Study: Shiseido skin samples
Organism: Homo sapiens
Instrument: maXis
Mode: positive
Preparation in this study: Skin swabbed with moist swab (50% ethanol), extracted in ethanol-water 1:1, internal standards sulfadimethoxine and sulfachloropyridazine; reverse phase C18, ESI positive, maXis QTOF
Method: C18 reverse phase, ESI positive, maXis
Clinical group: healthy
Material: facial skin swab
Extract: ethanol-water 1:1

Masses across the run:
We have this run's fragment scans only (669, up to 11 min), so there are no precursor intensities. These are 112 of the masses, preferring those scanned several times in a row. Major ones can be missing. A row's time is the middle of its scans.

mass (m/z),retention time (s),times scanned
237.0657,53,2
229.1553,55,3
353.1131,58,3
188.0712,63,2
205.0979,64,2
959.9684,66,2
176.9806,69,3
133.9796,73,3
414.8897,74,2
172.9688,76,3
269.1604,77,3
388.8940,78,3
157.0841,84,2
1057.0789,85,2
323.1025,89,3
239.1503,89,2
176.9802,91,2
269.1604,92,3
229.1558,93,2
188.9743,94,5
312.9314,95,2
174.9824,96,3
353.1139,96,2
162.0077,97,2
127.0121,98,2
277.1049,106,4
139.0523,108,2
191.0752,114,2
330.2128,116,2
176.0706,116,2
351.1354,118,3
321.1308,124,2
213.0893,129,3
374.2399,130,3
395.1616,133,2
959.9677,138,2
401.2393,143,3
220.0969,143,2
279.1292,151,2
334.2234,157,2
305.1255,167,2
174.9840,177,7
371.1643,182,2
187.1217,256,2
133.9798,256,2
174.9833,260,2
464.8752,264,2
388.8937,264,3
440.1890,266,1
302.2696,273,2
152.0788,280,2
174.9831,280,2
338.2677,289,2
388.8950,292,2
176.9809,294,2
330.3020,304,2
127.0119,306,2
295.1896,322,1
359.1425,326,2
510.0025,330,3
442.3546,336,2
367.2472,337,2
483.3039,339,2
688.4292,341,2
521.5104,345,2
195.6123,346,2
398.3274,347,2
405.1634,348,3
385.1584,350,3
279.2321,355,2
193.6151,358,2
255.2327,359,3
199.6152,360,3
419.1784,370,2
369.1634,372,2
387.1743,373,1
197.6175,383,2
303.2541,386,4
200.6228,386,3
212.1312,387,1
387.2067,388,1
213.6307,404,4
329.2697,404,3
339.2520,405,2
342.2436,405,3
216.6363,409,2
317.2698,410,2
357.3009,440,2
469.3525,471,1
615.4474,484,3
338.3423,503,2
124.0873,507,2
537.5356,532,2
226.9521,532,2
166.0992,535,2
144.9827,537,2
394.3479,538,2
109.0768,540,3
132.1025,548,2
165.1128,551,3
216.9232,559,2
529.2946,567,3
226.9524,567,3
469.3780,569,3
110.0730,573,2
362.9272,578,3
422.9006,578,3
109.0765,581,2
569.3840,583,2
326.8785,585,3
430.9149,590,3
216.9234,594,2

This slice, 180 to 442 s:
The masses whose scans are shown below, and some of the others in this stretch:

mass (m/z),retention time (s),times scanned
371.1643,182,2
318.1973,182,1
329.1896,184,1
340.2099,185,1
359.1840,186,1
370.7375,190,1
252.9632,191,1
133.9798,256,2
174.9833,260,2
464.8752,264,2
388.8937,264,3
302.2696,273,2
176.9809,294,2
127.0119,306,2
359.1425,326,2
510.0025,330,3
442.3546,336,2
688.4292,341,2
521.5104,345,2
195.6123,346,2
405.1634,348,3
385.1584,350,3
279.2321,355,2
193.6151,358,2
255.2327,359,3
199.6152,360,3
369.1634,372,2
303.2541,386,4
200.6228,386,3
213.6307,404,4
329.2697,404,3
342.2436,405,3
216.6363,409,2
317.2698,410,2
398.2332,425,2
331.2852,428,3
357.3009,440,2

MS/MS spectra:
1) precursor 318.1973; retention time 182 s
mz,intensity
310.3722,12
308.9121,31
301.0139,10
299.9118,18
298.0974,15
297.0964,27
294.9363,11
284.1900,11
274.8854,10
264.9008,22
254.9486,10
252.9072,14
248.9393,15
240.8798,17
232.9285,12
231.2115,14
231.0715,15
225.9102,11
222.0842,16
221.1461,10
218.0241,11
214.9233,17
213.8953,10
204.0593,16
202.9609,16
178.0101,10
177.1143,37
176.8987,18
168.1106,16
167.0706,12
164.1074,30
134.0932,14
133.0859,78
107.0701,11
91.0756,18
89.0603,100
Fragments with one fitting formula: 107.0701 C4H11O3+, 91.0756 C4H11O2+, 89.0603 C4H9O2+. Commonly read as 89.0603 (polyethylene glycol unit), though other structures fit.

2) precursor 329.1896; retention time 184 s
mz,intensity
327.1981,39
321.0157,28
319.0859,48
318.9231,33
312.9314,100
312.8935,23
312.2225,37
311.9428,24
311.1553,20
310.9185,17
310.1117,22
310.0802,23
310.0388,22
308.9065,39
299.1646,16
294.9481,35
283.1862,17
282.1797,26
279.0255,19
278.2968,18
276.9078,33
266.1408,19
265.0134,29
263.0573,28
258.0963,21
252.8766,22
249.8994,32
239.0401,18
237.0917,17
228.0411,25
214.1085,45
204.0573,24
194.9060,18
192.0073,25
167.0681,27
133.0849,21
Best ion formula, uncertain: C19H25N2O3+. A better scan would help confirm this. Much of the strong signal is not assigned to this ion.

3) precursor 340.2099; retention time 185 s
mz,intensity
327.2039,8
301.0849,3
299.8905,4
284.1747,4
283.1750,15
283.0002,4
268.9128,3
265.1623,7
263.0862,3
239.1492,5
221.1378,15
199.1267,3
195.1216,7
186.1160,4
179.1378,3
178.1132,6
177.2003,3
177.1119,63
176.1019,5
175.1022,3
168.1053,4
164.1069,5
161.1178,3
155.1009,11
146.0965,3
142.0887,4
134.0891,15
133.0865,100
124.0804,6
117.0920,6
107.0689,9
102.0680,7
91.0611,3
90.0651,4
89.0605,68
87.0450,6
Tentative formulas, best first: C18H30NO5+ 0.29. Fragments with one fitting formula: 107.0689 C4H11O3+, 89.0605 C4H9O2+, 87.0450 C4H7O2+. Commonly read as 89.0605 (polyethylene glycol unit), though other structures fit.

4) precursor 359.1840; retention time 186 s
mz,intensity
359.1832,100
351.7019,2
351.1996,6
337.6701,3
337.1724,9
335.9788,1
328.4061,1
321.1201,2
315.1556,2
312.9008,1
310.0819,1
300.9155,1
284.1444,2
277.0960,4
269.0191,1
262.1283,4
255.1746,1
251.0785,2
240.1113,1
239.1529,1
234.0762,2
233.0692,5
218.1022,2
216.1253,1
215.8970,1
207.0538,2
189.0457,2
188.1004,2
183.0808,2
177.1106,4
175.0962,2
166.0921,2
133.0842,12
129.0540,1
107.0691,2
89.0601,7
Fragments with one fitting formula: 107.0691 C4H11O3+, 89.0601 C4H9O2+. Commonly read as 89.0601 (polyethylene glycol unit), though other structures fit.

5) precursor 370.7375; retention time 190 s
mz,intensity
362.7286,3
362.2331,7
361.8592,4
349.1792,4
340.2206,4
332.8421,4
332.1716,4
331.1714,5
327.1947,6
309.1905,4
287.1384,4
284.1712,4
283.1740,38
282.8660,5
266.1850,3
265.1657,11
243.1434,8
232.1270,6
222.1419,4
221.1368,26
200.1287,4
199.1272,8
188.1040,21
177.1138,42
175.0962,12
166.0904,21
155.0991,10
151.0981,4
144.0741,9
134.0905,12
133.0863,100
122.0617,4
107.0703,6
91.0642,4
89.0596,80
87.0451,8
Fragments with one fitting formula: 89.0596 C4H9O2+, 87.0451 C4H7O2+. Commonly read as 89.0596 (polyethylene glycol unit), though other structures fit.

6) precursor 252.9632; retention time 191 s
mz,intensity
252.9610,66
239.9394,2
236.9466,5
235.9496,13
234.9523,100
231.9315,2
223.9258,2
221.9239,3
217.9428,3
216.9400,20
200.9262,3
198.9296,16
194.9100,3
Likely inorganic or metal-containing ion. Estimated probability 0.80.

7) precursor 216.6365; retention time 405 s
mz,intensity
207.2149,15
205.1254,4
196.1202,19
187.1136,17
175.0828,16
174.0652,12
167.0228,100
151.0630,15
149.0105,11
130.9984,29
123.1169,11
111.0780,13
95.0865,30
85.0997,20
No confident match or formula.

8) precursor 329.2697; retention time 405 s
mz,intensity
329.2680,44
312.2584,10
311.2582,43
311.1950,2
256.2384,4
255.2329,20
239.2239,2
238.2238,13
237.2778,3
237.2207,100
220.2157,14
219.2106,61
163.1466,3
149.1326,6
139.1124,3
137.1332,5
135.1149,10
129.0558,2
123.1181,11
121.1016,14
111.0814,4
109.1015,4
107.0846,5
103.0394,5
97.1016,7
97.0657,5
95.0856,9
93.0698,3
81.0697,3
Likely the lipid MG 16:1 (C19H36O4, [M+H]+). Estimated probability 0.78.
Annotated peaks: 95.0856: C7H11+; 97.0657: C6H9O+; 97.1016: C7H13+; 103.0394: C4H7O3+; 107.0846: C8H11+; 121.1016: C9H13+; 123.1181: C9H15+; 137.1332: C10H17+; 149.1326: C11H17+; 219.2106: C16H27+; 237.2207: C16H29O+; 255.2329: C16H31O2+; 311.2582: C19H35O3+; 329.2680: C19H37O4+ (precursor)

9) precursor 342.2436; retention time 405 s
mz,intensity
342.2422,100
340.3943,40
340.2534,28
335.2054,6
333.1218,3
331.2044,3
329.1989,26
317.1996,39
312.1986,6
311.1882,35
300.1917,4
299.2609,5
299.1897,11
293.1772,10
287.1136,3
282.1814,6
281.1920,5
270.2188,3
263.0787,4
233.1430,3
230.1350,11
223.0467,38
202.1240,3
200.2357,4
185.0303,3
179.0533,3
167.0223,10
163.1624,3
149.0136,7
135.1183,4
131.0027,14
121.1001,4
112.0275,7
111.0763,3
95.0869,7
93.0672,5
Fragments with one fitting formula: 135.1183 C10H15+, 95.0869 C7H11+.

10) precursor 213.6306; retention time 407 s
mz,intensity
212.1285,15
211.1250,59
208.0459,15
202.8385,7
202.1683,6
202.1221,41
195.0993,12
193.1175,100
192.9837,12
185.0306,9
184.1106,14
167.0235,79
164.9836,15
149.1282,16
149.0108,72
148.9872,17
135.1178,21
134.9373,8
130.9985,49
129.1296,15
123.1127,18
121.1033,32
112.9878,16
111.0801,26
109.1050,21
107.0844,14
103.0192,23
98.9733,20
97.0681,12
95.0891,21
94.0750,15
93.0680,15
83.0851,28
No annotation.

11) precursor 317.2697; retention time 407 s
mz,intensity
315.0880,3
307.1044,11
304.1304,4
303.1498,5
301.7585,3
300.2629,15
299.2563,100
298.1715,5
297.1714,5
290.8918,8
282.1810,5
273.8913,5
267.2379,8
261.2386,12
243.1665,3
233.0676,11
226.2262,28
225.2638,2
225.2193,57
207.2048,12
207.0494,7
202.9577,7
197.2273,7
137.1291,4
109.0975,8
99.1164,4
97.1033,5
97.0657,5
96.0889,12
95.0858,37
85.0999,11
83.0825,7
C18H37O4+; most likely C18H36O4 as [M+H]+. No structure assigned. A better scan would help confirm this. Estimated probability 0.77.
Annotated peaks: 85.0999: C6H13+; 95.0858: C7H11+; 97.0657: C6H9O+; 197.2273: C14H29+; 225.2193: C15H29O+; 299.2563: C18H35O3+

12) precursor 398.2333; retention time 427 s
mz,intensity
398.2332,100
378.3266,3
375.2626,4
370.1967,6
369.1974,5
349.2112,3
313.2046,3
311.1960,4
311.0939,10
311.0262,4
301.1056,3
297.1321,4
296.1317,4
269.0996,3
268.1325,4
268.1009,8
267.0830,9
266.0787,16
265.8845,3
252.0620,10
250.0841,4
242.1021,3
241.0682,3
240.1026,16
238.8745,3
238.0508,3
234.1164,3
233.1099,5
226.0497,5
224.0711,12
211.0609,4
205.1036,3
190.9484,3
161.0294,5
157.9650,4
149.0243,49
Tentatively Diethylamino hydroxybenzoyl hexyl benzoate, CCCCCCOC(=O)c1ccccc1C(=O)c1ccc(N(CC)CC)cc1O (C24H31NO4, [M+H]+). Estimated probability 0.56.
Chance of each structure for C24H31NO4 [M+H]+: Diethylamino hydroxybenzoyl hexyl benzoate, CCCCCCOC(=O)c1ccccc1C(=O)c1ccc(N(CC)CC)cc1O: 0.56; 2-[4-[ethyl(octyl)amino]-2-hydroxybenzoyl]benzoic acid, CCCCCCCCN(CC)c1ccc(C(=O)c2ccccc2C(=O)O)c(O)c1: 0.09; CCN(CC)c1ccc(C(=O)c2ccccc2C(=O)OCC(C)(C)CC)c(O)c1: 0.06; hexyl 2-[5-(diethylamino)-2-hydroxybenzoyl]benzoate, CCCCCCOC(=O)c1ccccc1C(=O)c1cc(N(CC)CC)ccc1O: 0.06; not listed: 0.23
Annotated peaks: 149.0243: C8H5O3+; 205.1036: C16H13+; 224.0711: C14H10NO2+; 226.0497: C13H8NO3+; 240.1026: C15H14NO2+; 268.1325: C17H18NO2+; 296.1317: C18H18NO3+; 398.2332: C24H32NO4+ (precursor)

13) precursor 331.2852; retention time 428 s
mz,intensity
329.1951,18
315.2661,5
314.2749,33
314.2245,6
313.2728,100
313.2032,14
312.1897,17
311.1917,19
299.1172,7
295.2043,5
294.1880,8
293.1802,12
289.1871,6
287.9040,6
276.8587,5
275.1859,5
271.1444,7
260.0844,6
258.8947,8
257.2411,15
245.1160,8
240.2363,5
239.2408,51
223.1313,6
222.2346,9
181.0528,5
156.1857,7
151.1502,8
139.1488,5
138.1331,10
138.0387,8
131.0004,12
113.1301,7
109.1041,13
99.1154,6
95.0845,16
The ion is C19H39O4+. Much of the strong signal is not assigned to this ion.

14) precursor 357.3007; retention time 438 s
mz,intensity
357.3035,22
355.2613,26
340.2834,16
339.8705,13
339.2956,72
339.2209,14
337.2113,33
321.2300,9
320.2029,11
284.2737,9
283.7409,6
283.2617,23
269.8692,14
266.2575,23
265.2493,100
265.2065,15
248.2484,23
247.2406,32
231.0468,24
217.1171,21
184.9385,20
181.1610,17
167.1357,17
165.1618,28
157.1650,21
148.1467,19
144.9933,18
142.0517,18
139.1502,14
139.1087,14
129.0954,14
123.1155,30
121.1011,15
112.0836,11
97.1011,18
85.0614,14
The ion is C21H41O4+. Much of the strong signal is not assigned to this ion.

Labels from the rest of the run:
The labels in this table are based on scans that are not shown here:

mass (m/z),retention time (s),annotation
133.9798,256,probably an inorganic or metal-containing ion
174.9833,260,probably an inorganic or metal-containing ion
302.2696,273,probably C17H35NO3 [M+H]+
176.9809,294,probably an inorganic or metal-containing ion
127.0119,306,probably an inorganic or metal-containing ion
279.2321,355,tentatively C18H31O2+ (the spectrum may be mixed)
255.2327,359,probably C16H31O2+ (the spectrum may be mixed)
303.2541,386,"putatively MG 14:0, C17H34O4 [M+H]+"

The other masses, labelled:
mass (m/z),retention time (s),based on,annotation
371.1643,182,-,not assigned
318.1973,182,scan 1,not assigned
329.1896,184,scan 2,tentatively C19H25N2O3+ (the spectrum may be mixed)
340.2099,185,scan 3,not assigned
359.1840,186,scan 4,not assigned
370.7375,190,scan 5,not assigned
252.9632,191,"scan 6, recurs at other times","probably an inorganic or metal-containing ion (perhaps background, or a peak's tail)"
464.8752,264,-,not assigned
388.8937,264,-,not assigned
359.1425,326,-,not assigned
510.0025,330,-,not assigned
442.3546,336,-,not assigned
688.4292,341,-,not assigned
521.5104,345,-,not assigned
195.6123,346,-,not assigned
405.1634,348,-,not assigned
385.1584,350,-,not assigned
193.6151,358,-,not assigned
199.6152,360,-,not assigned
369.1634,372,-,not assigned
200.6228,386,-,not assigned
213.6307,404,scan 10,not assigned
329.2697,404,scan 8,"likely MG 16:1, C19H36O4 [M+H]+"
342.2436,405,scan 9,not assigned
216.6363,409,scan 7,not assigned
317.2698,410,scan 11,probably C18H36O4 [M+H]+
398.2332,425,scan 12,"tentatively Diethylamino hydroxybenzoyl hexyl benzoate, C24H31NO4 [M+H]+"
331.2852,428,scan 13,probably C19H39O4+ (the spectrum may be mixed)
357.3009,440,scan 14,probably C21H41O4+ (the spectrum may be mixed)